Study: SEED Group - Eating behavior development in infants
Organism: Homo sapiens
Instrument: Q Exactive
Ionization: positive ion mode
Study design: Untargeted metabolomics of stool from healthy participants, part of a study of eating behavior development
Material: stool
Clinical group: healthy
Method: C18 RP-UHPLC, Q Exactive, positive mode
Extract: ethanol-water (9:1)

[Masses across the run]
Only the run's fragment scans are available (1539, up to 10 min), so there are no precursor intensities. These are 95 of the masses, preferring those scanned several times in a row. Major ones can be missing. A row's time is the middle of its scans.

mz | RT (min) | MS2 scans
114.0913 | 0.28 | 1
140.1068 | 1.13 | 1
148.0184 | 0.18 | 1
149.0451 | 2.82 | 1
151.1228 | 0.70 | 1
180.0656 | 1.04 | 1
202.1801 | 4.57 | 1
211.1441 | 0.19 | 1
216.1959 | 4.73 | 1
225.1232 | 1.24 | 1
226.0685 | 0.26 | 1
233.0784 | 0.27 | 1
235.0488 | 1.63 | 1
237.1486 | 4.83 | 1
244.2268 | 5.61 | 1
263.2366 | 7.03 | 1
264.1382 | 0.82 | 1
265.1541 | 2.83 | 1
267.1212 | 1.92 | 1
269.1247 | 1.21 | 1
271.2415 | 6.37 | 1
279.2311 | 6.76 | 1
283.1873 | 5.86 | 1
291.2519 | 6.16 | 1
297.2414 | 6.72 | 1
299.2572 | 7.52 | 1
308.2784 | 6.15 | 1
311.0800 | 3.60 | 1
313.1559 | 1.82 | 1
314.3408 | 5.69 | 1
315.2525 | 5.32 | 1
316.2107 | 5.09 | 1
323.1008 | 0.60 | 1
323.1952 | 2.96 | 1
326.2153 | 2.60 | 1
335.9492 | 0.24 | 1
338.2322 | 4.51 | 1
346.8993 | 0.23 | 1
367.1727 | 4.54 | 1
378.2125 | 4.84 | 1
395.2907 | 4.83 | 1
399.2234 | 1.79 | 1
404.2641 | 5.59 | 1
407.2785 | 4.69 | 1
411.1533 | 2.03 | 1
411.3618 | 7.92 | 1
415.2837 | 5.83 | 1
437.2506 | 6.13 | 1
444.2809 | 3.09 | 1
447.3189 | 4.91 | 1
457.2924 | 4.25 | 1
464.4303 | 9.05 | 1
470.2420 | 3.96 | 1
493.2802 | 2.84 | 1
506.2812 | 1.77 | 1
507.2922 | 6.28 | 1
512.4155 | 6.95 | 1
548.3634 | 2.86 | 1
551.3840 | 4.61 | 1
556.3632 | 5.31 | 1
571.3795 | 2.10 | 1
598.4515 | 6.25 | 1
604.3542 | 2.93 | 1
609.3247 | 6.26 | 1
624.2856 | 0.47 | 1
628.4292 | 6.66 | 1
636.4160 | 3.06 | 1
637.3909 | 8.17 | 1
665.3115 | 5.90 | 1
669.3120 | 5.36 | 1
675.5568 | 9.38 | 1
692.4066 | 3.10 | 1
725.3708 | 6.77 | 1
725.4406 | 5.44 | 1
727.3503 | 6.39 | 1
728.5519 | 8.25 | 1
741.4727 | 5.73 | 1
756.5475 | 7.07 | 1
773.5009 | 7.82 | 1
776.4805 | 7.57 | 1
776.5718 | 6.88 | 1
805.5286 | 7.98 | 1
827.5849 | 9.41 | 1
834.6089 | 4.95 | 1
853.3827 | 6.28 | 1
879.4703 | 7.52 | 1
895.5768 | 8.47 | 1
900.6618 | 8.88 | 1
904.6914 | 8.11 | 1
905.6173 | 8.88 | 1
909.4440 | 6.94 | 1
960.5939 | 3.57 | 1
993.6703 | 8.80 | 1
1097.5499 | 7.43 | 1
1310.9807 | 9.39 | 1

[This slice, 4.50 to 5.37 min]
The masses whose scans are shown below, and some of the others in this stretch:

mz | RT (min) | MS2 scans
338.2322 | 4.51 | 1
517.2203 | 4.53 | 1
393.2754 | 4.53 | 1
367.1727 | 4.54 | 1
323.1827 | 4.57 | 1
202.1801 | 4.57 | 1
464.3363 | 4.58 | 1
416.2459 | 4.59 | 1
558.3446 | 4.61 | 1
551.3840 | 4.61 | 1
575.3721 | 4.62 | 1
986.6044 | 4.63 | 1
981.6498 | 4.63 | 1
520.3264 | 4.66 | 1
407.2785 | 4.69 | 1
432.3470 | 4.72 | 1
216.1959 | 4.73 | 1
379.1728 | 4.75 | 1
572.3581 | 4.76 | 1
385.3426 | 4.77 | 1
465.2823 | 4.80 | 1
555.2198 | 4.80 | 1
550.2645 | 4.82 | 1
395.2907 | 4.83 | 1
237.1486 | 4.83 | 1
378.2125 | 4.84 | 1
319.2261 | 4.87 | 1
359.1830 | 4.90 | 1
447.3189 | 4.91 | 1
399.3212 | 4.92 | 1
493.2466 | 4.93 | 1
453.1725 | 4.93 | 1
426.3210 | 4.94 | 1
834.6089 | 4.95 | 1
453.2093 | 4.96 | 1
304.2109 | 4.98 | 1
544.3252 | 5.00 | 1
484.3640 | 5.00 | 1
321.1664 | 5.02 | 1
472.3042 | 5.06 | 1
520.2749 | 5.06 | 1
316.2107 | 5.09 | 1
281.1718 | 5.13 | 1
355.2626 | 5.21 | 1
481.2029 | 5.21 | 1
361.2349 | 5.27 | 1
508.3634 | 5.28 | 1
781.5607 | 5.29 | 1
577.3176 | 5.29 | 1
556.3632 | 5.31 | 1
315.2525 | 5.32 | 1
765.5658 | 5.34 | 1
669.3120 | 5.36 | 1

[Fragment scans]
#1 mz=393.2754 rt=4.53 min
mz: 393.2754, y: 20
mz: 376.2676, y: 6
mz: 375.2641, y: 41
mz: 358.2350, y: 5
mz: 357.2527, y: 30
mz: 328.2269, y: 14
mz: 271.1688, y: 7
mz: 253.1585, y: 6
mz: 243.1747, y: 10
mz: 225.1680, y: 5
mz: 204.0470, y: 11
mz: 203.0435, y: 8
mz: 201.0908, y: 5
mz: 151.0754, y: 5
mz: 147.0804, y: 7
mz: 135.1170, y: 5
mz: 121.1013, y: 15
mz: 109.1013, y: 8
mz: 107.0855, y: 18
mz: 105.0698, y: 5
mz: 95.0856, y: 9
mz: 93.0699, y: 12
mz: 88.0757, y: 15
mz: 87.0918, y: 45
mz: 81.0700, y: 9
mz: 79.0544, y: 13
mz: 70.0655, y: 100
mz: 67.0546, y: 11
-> Likely formula C22H36N2O4 ([M+H]+, ion C22H37N2O4+). Confidence 0.84.
Peak formulas, by exact mass: 67.0546 C5H7+; 70.0655 C4H8N+; 79.0544 C6H7+; 81.0700 C6H9+; 87.0918 C4H11N2+; 88.0757 C4H10NO+; 93.0699 C7H9+; 95.0856 C7H11+; 105.0698 C8H9+; 107.0855 C8H11+; 109.1013 C8H13+; 121.1013 C9H13+; 135.1170 C10H15+; 147.0804 C10H11O+; 151.0754 C9H11O2+; 201.0908 C13H13O2+; 243.1747 C17H23O+; 328.2269 C21H30NO2+; 357.2527 C22H33N2O2+ (loss of 2 H2O); 375.2641 C22H35N2O3+ (loss of H2O); 393.2754 C22H37N2O4+ precursor

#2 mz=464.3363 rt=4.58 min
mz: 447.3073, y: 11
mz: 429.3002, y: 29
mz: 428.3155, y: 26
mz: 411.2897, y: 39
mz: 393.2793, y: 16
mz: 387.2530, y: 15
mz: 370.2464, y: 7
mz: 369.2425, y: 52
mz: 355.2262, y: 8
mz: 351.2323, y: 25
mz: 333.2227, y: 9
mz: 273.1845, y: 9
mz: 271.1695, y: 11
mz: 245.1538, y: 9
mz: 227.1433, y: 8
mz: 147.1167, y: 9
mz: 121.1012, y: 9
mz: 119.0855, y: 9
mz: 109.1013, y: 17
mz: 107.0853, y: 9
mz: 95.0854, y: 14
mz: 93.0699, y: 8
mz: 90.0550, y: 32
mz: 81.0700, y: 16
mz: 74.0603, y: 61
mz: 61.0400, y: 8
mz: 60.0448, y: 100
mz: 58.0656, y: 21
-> Tentative composition C27H46NO5+. Confidence 0.76.
Peak formulas, by exact mass: 81.0700 C6H9+; 93.0699 C7H9+; 95.0854 C7H11+; 107.0853 C8H11+; 109.1013 C8H13+; 119.0855 C9H11+; 121.1012 C9H13+; 147.1167 C11H15+; 227.1433 C16H19O+; 245.1538 C16H21O2+; 273.1845 C18H25O2+; 333.2227 C24H29O+; 351.2323 C24H31O2+; 369.2425 C24H33O3+; 387.2530 C24H35O4+; 393.2793 C27H37O2+; 411.2897 C27H39O3+ (loss of 2 H2O + NH3); 428.3155 C27H42NO3+ (loss of 2 H2O); 429.3002 C27H41O4+ (loss of H2O + NH3)

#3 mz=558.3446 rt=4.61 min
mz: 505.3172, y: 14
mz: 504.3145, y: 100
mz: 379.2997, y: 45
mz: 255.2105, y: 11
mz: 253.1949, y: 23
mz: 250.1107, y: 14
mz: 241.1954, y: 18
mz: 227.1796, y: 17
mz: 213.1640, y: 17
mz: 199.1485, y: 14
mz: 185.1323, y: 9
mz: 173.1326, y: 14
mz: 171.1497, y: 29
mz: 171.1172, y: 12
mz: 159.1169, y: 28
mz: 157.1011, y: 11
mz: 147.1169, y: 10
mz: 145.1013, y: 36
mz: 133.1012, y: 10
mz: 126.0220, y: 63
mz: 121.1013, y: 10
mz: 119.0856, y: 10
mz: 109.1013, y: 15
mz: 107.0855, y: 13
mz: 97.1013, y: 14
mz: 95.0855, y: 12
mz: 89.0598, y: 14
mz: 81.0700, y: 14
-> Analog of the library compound (CC(CCCNCCS(=O)(=O)O)C1CCC2C3C(O)CC4CC(O)CCC4(C)C3CC(O)C12C); mass difference +56.0262, +C3H4O. (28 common, 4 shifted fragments) So [M+H]+ of C29H51NO7S. The scaffold is a hypothesis.
Peak formulas, by exact mass: 81.0700 C6H9+; 95.0855 C7H11+; 107.0855 C8H11+; 109.1013 C8H13+; 119.0856 C9H11+; 121.1013 C9H13+; 126.0220 C2H8NO3S+; 145.1013 C11H13+; 147.1169 C11H15+; 157.1011 C12H13+; 159.1169 C12H15+; 171.1172 C13H15+; 173.1326 C13H17+; 185.1323 C14H17+; 199.1485 C15H19+; 213.1640 C16H21+; 227.1796 C17H23+; 250.1107 C10H20NO4S+; 253.1949 C19H25+; 379.2997 C27H39O+; 504.3145 C29H46NO4S+ (loss of 3 H2O)

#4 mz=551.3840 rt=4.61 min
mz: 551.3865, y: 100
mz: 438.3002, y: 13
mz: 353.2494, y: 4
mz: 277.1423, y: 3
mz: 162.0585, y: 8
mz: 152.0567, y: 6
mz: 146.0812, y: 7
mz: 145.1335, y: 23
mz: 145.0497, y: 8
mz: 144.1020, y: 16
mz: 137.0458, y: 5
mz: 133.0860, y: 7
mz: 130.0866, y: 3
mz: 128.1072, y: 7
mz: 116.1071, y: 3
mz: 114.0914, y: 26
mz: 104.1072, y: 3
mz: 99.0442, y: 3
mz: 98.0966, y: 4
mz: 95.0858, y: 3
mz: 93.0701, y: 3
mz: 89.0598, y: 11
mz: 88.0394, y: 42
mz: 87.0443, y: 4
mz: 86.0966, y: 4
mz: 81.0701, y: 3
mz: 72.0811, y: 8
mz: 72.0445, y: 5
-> By mass alone: 146.0812 C6H12NO3+, 145.1335 C7H17N2O+, 145.0497 C6H9O4+, 144.1020 C7H14NO2+, 137.0458 C5H5N4O+, 130.0866 C6H12NO2+, 128.1072 C7H14NO+, 116.1071 C6H14NO+, 114.0914 C6H12NO+, 104.1072 C5H14NO+, 99.0442 C5H7O2+, 98.0966 C6H12N+, 95.0858 C7H11+, 93.0701 C7H9+, 89.0598 C4H9O2+, 88.0394 C3H6NO2+, 87.0443 C4H7O2+, 86.0966 C5H12N+, 81.0701 C6H9+, 72.0811 C4H10N+, 72.0445 C3H6NO+. Possible markers: 89.0598 (polyethylene glycol unit).

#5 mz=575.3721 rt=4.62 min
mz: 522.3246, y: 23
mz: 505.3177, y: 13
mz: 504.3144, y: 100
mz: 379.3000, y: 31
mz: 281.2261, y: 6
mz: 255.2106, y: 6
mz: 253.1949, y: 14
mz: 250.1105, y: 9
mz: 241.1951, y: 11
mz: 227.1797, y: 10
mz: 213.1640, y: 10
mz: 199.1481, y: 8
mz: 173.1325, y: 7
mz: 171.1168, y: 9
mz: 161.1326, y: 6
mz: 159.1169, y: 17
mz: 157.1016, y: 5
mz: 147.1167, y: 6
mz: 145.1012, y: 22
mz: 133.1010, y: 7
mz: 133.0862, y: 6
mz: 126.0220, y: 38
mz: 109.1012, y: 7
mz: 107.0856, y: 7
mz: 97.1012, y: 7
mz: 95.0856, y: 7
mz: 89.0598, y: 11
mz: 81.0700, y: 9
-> Appears at about the same time as scan 3, and together they fit one molecule, C29H51NO7S, as [M+H]+ there and [M+NH4]+ here. Tentatively CC(CCCC(C)C1CCC2C3C(O)CC4CC(O)CCC4(C)C3CC(O)C12C)C(=O)NCCS(=O)(=O)O or a related isomer (C29H51NO7S, [M+NH4]+). Confidence 0.52. Class: Steroids and steroid derivatives.
Peak formulas, by exact mass: 81.0700 C6H9+; 95.0856 C7H11+; 97.1012 C7H13+; 107.0856 C8H11+; 109.1012 C8H13+; 126.0220 C2H8NO3S+; 145.1012 C11H13+; 147.1167 C11H15+; 157.1016 C12H13+; 159.1169 C12H15+; 161.1326 C12H17+; 171.1168 C13H15+; 173.1325 C13H17+; 199.1481 C15H19+; 213.1640 C16H21+; 227.1797 C17H23+; 241.1951 C18H25+; 250.1105 C10H20NO4S+; 253.1949 C19H25+; 255.2106 C19H27+; 281.2261 C21H29+; 504.3144 C29H46NO4S+; 522.3246 C29H48NO5S+ (loss of 2 H2O + NH3)
Ranked candidates for C29H51NO7S [M+NH4]+: 0.22 CC(CCCC(C)C1CCC2C3C(O)CC4CC(O)CCC4(C)C3CC(O)C12C)C(=O)NCCS(=O)(=O)O; 0.04 CC(CCCC(C)C1CCC2C3C(O)CC4CC(O)CC(O)C4(C)C3CCC12C)C(=O)NCCS(=O)(=O)O; 0.74 not listed

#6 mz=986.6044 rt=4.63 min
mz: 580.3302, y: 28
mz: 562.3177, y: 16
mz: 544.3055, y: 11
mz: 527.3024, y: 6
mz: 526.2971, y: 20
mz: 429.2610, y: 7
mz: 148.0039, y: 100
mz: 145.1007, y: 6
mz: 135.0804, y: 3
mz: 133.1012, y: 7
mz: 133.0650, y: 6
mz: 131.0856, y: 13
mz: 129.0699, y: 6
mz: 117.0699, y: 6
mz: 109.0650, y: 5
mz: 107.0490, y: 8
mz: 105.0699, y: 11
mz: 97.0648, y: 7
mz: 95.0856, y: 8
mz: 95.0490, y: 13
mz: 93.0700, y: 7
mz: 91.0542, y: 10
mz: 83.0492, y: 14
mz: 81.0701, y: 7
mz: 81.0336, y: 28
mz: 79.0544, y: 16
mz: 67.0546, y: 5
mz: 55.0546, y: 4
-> By mass alone: 145.1007 C11H13+, 131.0856 C10H11+, 129.0699 C10H9+, 117.0699 C9H9+, 109.0650 C7H9O+, 107.0490 C7H7O+, 105.0699 C8H9+, 97.0648 C6H9O+, 95.0856 C7H11+, 95.0490 C6H7O+, 93.0700 C7H9+, 91.0542 C7H7+, 83.0492 C5H7O+, 81.0701 C6H9+, 81.0336 C5H5O+, 79.0544 C6H7+.

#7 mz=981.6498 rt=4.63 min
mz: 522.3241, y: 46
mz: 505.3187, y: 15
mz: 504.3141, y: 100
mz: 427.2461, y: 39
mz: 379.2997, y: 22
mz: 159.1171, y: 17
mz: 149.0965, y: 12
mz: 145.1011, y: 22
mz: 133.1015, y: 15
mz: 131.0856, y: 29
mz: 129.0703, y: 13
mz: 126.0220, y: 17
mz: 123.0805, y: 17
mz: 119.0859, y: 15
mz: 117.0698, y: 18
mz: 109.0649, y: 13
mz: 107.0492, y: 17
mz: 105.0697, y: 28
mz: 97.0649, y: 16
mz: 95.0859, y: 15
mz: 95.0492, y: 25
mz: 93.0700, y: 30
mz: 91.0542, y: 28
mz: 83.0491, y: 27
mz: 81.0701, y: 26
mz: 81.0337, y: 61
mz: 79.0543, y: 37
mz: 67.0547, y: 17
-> By mass alone: 159.1171 C12H15+, 149.0965 C10H13O+, 145.1011 C11H13+, 131.0856 C10H11+, 129.0703 C10H9+, 123.0805 C8H11O+, 119.0859 C9H11+, 117.0698 C9H9+, 109.0649 C7H9O+, 107.0492 C7H7O+, 105.0697 C8H9+, 97.0649 C6H9O+, 95.0859 C7H11+, 95.0492 C6H7O+, 93.0700 C7H9+, 91.0542 C7H7+, 83.0491 C5H7O+, 81.0701 C6H9+, 81.0337 C5H5O+, 79.0543 C6H7+, 67.0547 C5H7+. Possible markers: 91.0542 (benzyl or tropylium).

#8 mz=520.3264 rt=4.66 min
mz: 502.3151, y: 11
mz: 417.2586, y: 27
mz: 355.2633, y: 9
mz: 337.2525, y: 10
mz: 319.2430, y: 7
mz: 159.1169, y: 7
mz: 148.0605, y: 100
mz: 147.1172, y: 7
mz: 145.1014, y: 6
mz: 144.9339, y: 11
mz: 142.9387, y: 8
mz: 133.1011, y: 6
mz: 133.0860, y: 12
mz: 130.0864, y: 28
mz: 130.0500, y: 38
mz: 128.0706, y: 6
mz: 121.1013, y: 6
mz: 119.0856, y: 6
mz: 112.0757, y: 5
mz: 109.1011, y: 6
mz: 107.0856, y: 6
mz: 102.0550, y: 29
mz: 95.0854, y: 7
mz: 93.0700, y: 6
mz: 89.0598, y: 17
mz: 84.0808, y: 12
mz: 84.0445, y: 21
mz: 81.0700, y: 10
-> Ion formula C29H46NO7+; adduct and structure open. Confidence 1.00. Class: Steroids and steroid derivatives.
Peak formulas, by exact mass: 81.0700 C6H9+; 84.0445 C4H6NO+; 84.0808 C5H10N+; 93.0700 C7H9+; 95.0854 C7H11+; 102.0550 C4H8NO2+; 107.0856 C8H11+; 109.1011 C8H13+; 112.0757 C6H10NO+; 119.0856 C9H11+; 121.1013 C9H13+; 128.0706 C6H10NO2+; 130.0500 C5H8NO3+; 130.0864 C6H12NO2+; 145.1014 C11H13+; 147.1172 C11H15+; 148.0605 C5H10NO4+; 159.1169 C12H15+; 337.2525 C24H33O+; 355.2633 C24H35O2+; 502.3151 C29H44NO6+ (loss of H2O)

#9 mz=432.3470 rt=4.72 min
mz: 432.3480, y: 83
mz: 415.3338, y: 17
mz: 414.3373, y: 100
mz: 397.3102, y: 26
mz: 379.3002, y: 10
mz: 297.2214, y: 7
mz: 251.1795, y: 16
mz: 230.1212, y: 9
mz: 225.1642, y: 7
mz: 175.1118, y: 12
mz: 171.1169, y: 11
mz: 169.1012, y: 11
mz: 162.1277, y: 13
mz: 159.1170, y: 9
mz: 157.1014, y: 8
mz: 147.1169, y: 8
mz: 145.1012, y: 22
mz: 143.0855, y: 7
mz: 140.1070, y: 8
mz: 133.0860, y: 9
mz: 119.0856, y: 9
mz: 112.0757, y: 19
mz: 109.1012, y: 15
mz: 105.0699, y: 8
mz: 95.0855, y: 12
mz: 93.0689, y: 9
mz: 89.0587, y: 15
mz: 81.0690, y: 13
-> Likely formula C27H45NO3 ([M+H]+, ion C27H46NO3+). Confidence 0.82.
Peak formulas, by exact mass: 81.0690 C6H9+; 93.0689 C7H9+; 95.0855 C7H11+; 105.0699 C8H9+; 109.1012 C8H13+; 112.0757 C6H10NO+; 119.0856 C9H11+; 140.1070 C8H14NO+; 143.0855 C11H11+; 145.1012 C11H13+; 147.1169 C11H15+; 157.1014 C12H13+; 159.1170 C12H15+; 162.1277 C11H16N+; 169.1012 C13H13+; 171.1169 C13H15+; 175.1118 C12H15O+; 225.1642 C17H21+; 379.3002 C27H39O+ (loss of 2 H2O + NH3); 397.3102 C27H41O2+ (loss of H2O + NH3); 414.3373 C27H44NO2+ (loss of H2O); 432.3480 C27H46NO3+ precursor
Ranked candidates for C27H45NO3 [M+H]+: 0.06 CC(CN)CCC1(O)OC2CC3C4CC=C5CC(O)CCC5(C)C4CCC3(C)C2C1C; 0.04 CC1CNC2C(C)C3C(CC4C5CCC6CC(O)CCC6(C)C5CCC43C)OC2(O)C1; 0.03 CC1CNC(C(C)C2C(O)CC3C4CC=C5CC(O)CCC5(C)C4CCC32C)C(O)C1; 0.87 not listed

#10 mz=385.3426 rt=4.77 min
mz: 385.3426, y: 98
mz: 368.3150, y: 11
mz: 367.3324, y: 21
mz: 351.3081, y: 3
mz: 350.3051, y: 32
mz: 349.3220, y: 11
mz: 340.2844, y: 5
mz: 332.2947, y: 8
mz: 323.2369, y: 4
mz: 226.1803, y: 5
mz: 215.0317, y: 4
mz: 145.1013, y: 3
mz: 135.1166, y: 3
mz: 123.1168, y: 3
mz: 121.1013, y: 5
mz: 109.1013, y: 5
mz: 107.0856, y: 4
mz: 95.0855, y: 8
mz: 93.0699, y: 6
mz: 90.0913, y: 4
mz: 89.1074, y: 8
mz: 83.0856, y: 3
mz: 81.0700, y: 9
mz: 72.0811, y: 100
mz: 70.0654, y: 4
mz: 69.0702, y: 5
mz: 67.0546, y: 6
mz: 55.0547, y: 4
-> Likely formula C22H44N2O3 ([M+H]+, ion C22H45N2O3+). Confidence 0.94.
Peak formulas, by exact mass: 67.0546 C5H7+; 69.0702 C5H9+; 70.0654 C4H8N+; 72.0811 C4H10N+; 81.0700 C6H9+; 89.1074 C4H13N2+; 90.0913 C4H12NO+; 93.0699 C7H9+; 95.0855 C7H11+; 109.1013 C8H13+; 121.1013 C9H13+; 226.1803 C13H24NO2+; 332.2947 C22H38NO+ (loss of 2 H2O + NH3); 340.2844 C20H38NO3+ (loss of C2H7N); 349.3220 C22H41N2O+ (loss of 2 H2O); 350.3051 C22H40NO2+ (loss of H2O + NH3); 367.3324 C22H43N2O2+ (loss of H2O); 368.3150 C22H42NO3+ (loss of NH3); 385.3426 C22H45N2O3+ precursor

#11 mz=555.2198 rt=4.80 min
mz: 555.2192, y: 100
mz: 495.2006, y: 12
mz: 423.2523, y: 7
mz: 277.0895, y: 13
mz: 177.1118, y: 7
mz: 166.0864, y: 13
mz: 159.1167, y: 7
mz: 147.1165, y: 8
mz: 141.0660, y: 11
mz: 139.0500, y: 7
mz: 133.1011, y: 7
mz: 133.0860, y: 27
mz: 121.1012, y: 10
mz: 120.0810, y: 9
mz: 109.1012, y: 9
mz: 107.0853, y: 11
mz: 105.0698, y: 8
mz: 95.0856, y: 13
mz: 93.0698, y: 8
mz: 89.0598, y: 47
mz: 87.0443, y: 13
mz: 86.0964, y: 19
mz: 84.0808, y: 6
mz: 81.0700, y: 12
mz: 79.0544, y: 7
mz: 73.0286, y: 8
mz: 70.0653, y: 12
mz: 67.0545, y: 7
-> Mass differences fit C2H4O2 to 495.2006. By mass alone: 159.1167 C12H15+, 147.1165 C11H15+, 141.0660 C6H9N2O2+, 139.0500 C6H7N2O2+, 121.1012 C9H13+, 120.0810 C8H10N+, 109.1012 C8H13+, 107.0853 C8H11+, 105.0698 C8H9+, 95.0856 C7H11+, 93.0698 C7H9+, 89.0598 C4H9O2+, 87.0443 C4H7O2+, 86.0964 C5H12N+, 84.0808 C5H10N+, 81.0700 C6H9+, 79.0544 C6H7+, 73.0286 C3H5O2+, 70.0653 C4H8N+, 67.0545 C5H7+. Possible markers: 120.0810 (phenylalanine immonium), 89.0598 (polyethylene glycol unit), 86.0964 (leucine or isoleucine immonium). Tentative formulas, best first: C26H31N6O8+ 0.09.

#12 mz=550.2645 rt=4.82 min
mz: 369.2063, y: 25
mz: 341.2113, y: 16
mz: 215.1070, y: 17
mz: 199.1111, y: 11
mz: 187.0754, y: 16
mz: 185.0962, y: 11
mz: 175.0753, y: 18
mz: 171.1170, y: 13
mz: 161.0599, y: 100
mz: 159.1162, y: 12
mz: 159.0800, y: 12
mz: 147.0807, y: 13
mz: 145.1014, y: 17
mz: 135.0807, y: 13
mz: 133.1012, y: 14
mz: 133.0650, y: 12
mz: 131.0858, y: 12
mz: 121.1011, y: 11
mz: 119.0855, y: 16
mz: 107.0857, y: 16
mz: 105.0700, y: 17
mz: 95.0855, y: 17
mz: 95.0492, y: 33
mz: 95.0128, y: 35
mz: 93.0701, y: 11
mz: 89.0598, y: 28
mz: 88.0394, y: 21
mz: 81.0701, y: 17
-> Tentative composition C28H40NO10+. Confidence 0.78.
Peak formulas, by exact mass: 81.0701 C6H9+; 89.0598 C4H9O2+; 93.0701 C7H9+; 95.0128 C5H3O2+; 95.0492 C6H7O+; 95.0855 C7H11+; 105.0700 C8H9+; 107.0857 C8H11+; 119.0855 C9H11+; 121.1011 C9H13+; 131.0858 C10H11+; 133.0650 C9H9O+; 135.0807 C9H11O+; 145.1014 C11H13+; 147.0807 C10H11O+; 159.0800 C11H11O+; 159.1162 C12H15+; 161.0599 C10H9O2+; 171.1170 C13H15+; 175.0753 C11H11O2+; 185.0962 C13H13O+; 187.0754 C12H11O2+; 199.1111 C14H15O+; 215.1070 C14H15O2+; 341.2113 C22H29O3+; 369.2063 C23H29O4+

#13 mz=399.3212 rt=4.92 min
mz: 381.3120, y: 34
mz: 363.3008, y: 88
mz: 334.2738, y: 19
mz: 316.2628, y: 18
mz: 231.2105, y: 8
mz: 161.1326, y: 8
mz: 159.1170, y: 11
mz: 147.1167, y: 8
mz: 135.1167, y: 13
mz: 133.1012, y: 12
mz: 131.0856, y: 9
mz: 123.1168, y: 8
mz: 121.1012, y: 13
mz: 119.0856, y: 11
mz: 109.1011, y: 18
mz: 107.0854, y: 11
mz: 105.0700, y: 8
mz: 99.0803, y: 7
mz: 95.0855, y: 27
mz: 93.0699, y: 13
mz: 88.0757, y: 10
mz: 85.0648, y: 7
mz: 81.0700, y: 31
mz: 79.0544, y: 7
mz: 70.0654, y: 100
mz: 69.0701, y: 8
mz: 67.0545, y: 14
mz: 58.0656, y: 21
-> Likely formula C22H42N2O4 ([M+H]+, ion C22H43N2O4+). Confidence 0.92.
Peak formulas, by exact mass: 58.0656 C3H8N+; 67.0545 C5H7+; 69.0701 C5H9+; 70.0654 C4H8N+; 79.0544 C6H7+; 81.0700 C6H9+; 85.0648 C5H9O+; 88.0757 C4H10NO+; 93.0699 C7H9+; 95.0855 C7H11+; 99.0803 C6H11O+; 105.0700 C8H9+; 107.0854 C8H11+; 109.1011 C8H13+; 119.0856 C9H11+; 121.1012 C9H13+; 123.1168 C9H15+; 131.0856 C10H11+; 135.1167 C10H15+; 147.1167 C11H15+; 159.1170 C12H15+; 161.1326 C12H17+; 316.2628 C21H34NO+; 334.2738 C21H36NO2+; 363.3008 C22H39N2O2+ (loss of 2 H2O); 381.3120 C22H41N2O3+ (loss of H2O)

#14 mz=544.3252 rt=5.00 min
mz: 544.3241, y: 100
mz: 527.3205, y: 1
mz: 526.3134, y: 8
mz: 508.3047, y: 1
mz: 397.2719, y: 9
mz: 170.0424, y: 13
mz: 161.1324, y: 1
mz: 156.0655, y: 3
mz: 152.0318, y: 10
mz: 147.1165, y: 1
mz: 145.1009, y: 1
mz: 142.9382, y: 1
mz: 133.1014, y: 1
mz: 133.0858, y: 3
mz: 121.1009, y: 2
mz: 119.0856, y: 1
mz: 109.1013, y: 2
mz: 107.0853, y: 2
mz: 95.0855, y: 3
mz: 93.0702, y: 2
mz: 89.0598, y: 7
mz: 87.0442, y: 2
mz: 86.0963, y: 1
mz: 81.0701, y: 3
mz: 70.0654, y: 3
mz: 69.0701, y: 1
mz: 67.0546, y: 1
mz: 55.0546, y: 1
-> Tentative composition C29H47NNaO7+. Confidence 0.80. Class: Steroids and steroid derivatives.
Peak formulas, by exact mass: 55.0546 C4H7+; 67.0546 C5H7+; 69.0701 C5H9+; 70.0654 C4H8N+; 81.0701 C6H9+; 86.0963 C5H12N+; 87.0442 C4H7O2+; 93.0702 C7H9+; 95.0855 C7H11+; 107.0853 C8H11+; 109.1013 C8H13+; 119.0856 C9H11+; 121.1009 C9H13+; 145.1009 C11H13+; 147.1165 C11H15+; 152.0318 C5H7NNaO3+; 156.0655 C7H10NO3+; 161.1324 C12H17+; 170.0424 C5H9NNaO4+; 526.3134 C29H45NNaO6+ (loss of H2O); 544.3241 C29H47NNaO7+ precursor

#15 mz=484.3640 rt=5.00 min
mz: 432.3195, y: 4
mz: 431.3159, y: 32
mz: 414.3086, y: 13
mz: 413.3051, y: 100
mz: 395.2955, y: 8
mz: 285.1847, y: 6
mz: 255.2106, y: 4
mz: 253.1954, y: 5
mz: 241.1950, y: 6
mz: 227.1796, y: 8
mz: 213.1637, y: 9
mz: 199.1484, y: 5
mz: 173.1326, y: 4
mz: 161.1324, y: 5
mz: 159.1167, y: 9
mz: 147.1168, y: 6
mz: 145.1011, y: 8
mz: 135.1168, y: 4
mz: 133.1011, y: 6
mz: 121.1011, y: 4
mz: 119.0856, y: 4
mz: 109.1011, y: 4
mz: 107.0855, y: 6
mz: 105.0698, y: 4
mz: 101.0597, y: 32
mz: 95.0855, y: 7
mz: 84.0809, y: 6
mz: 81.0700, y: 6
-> Ion formula C27H50NO6+; adduct and structure open. Confidence 0.99. Class: Steroids and steroid derivatives.
Peak formulas, by exact mass: 81.0700 C6H9+; 95.0855 C7H11+; 101.0597 C5H9O2+; 105.0698 C8H9+; 107.0855 C8H11+; 109.1011 C8H13+; 119.0856 C9H11+; 121.1011 C9H13+; 135.1168 C10H15+; 145.1011 C11H13+; 147.1168 C11H15+; 159.1167 C12H15+; 161.1324 C12H17+; 199.1484 C15H19+; 213.1637 C16H21+; 227.1796 C17H23+; 241.1950 C18H25+; 253.1954 C19H25+; 255.2106 C19H27+; 395.2955 C27H39O2+; 413.3051 C27H41O3+; 431.3159 C27H43O4+ (loss of 2 H2O + NH3)

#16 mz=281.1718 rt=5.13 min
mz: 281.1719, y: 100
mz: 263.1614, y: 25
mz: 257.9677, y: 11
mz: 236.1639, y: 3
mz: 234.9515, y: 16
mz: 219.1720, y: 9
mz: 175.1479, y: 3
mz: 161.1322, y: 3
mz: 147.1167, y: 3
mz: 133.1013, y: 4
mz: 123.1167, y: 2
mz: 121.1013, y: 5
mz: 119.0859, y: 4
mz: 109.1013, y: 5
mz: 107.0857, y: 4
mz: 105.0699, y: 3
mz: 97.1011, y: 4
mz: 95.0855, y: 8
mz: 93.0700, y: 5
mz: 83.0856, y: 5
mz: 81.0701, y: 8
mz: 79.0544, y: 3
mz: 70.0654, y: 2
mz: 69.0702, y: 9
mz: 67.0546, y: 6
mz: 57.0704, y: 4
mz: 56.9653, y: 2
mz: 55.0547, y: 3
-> Ion formula C14H26NaO4+; adduct and structure open. Another ion of the same compound would help confirm this. Confidence 0.97.
Peak formulas, by exact mass: 55.0547 C4H7+; 57.0704 C4H9+; 67.0546 C5H7+; 69.0702 C5H9+; 79.0544 C6H7+; 81.0701 C6H9+; 83.0856 C6H11+; 93.0700 C7H9+; 95.0855 C7H11+; 97.1011 C7H13+; 105.0699 C8H9+; 107.0857 C8H11+; 109.1013 C8H13+; 119.0859 C9H11+; 121.1013 C9H13+; 123.1167 C9H15+; 147.1167 C11H15+; 161.1322 C12H17+; 175.1479 C13H19+; 219.1720 C13H24NaO+ (loss of CH2O3); 263.1614 C14H24NaO3+ (loss of H2O); 281.1719 C14H26NaO4+ precursor

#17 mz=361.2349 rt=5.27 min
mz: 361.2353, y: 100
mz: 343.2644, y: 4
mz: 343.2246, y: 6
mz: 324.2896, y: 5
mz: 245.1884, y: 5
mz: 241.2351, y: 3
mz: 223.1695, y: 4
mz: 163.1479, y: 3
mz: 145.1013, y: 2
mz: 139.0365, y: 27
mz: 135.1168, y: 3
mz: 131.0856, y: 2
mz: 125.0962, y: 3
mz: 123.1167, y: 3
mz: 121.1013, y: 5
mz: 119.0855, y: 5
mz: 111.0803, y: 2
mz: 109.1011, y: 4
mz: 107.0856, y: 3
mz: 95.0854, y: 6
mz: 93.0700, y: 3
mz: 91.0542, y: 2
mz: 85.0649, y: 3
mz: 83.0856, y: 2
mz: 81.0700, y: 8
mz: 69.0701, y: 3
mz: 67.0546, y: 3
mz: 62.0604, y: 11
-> Likely formula C20H34O4 ([M+Na]+, ion C20H34NaO4+). Confidence 0.98.
Peak formulas, by exact mass: 67.0546 C5H7+; 69.0701 C5H9+; 81.0700 C6H9+; 83.0856 C6H11+; 85.0649 C5H9O+; 91.0542 C7H7+; 93.0700 C7H9+; 95.0854 C7H11+; 107.0856 C8H11+; 109.1011 C8H13+; 111.0803 C7H11O+; 119.0855 C9H11+; 121.1013 C9H13+; 123.1167 C9H15+; 125.0962 C8H13O+; 131.0856 C10H11+; 135.1168 C10H15+; 139.0365 C5H8NaO3+; 145.1013 C11H13+; 163.1479 C12H19+; 223.1695 C14H23O2+; 245.1884 C15H26NaO+; 343.2246 C20H32NaO3+ (loss of H2O); 361.2353 C20H34NaO4+ precursor

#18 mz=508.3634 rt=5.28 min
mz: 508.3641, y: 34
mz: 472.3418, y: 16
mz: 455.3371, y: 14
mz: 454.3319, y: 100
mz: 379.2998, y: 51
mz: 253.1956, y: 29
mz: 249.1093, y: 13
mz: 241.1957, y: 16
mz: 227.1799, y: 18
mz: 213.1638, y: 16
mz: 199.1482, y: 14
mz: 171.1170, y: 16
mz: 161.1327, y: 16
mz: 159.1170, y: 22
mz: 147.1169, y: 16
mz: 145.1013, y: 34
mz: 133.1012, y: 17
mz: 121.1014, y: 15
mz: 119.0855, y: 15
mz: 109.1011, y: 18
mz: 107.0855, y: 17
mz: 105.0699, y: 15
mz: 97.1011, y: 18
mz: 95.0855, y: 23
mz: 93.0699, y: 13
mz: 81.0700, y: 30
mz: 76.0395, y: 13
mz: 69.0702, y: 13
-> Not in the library, but it fragments like a known compound (CC(CCCNCC(=O)O)C1CCC2C3C(O)CC4CC(O)CCC4(C)C3CC(O)C12C) offset by +56.0262 = +C3H4O. (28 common, 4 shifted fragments) So [M+H]+ of C29H49NO6. Treat the relationship as a lead only.
Peak formulas, by exact mass: 69.0702 C5H9+; 81.0700 C6H9+; 93.0699 C7H9+; 95.0855 C7H11+; 105.0699 C8H9+; 107.0855 C8H11+; 109.1011 C8H13+; 119.0855 C9H11+; 121.1014 C9H13+; 145.1013 C11H13+; 147.1169 C11H15+; 159.1170 C12H15+; 161.1327 C12H17+; 171.1170 C13H15+; 199.1482 C15H19+; 213.1638 C16H21+; 227.1799 C17H23+; 241.1957 C18H25+; 253.1956 C19H25+; 379.2998 C27H39O+; 454.3319 C29H44NO3+ (loss of 3 H2O); 472.3418 C29H46NO4+ (loss of 2 H2O); 508.3641 C29H50NO6+ precursor

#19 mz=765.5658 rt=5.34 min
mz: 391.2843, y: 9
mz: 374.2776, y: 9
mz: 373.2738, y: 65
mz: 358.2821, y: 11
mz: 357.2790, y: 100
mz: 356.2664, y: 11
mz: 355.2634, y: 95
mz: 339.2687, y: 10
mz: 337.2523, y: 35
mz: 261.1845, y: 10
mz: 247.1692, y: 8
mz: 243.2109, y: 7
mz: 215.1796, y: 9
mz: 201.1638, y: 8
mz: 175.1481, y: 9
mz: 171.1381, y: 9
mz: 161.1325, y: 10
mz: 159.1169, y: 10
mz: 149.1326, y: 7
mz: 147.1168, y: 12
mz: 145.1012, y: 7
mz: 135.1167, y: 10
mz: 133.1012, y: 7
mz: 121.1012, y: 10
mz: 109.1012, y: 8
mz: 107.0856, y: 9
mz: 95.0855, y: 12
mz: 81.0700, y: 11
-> By mass alone: 171.1381 C10H19O2+, 161.1325 C12H17+, 159.1169 C12H15+, 149.1326 C11H17+, 147.1168 C11H15+, 145.1012 C11H13+, 135.1167 C10H15+, 121.1012 C9H13+, 109.1012 C8H13+, 107.0856 C8H11+, 95.0855 C7H11+, 81.0700 C6H9+.

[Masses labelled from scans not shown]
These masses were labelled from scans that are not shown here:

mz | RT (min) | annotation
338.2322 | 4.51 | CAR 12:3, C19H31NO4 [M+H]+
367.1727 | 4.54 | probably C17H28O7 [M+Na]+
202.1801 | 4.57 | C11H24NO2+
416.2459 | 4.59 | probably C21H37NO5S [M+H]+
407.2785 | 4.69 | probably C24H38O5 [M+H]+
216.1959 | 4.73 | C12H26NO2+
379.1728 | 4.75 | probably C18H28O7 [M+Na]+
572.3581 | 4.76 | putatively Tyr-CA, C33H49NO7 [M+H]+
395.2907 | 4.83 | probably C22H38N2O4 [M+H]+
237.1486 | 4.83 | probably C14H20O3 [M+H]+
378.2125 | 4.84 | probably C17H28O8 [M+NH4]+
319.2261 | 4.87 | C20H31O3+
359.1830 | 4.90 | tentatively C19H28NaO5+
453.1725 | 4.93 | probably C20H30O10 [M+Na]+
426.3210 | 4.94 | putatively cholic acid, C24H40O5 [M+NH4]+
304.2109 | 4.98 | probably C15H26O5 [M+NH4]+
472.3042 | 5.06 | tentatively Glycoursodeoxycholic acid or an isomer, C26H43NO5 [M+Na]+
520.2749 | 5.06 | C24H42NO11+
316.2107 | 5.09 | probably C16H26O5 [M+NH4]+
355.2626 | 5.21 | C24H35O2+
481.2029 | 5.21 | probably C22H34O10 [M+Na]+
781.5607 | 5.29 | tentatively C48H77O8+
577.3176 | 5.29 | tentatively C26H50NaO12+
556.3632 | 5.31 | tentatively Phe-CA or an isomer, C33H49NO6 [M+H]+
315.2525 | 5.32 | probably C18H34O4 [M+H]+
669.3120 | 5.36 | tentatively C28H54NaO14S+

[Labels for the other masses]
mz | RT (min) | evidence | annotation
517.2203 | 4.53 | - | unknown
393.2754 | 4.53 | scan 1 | probably C22H36N2O4 [M+H]+
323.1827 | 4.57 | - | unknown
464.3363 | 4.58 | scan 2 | tentatively C27H46NO5+
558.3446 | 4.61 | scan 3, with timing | probably [M+H]+ of the molecule that gives 575.3721 (C29H51NO7S)
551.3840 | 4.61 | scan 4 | unknown
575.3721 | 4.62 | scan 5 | tentatively CC(CCCC(C)C1CCC2C3C(O)CC4CC(O)CCC4(C)C3CC(O)C12C)C(=O)NCCS(=O)(=O)O or an isomer, C29H51NO7S [M+NH4]+
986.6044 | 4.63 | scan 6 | unknown
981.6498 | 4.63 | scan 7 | unknown
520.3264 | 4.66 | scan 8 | C29H46NO7+
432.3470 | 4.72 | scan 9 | probably C27H45NO3 [M+H]+
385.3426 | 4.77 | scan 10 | probably C22H44N2O3 [M+H]+
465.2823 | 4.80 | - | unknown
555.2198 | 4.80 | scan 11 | unknown
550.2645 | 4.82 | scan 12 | tentatively C28H40NO10+
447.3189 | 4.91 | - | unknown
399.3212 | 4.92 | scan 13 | probably C22H42N2O4 [M+H]+
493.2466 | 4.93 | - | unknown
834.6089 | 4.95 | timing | probably [2M+NH4]+ of the molecule that gives 426.3210 (putatively cholic acid)
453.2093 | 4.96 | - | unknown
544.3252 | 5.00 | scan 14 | tentatively C29H47NNaO7+
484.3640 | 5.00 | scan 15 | C27H50NO6+
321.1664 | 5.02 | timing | probably [M+Na]+ of the molecule that gives 316.2107 (C16H26O5)
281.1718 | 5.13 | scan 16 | probably C14H26NaO4+
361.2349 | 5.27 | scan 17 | probably C20H34O4 [M+Na]+
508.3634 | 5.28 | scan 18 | probably C29H49NO6 [M+H]+
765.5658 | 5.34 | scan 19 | unknown

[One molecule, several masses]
- At 4.62 min, 2 masses probably come from one molecule, tentatively CC(CCCC(C)C1CCC2C3C(O)CC4CC(O)CCC4(C)C3CC(O)C12C)C(=O)NCCS(=O)(=O)O or an isomer (C29H51NO7S): 575.3721 [M+NH4]+ and 558.3446 [M+H]+.
- At 4.94 min, 2 masses probably come from one molecule, putatively cholic acid (C24H40O5): 426.3210 [M+NH4]+ and 834.6089 [2M+NH4]+.
- At 5.09 min, 2 masses probably come from one molecule, C16H26O5: 316.2107 [M+NH4]+ and 321.1664 [M+Na]+.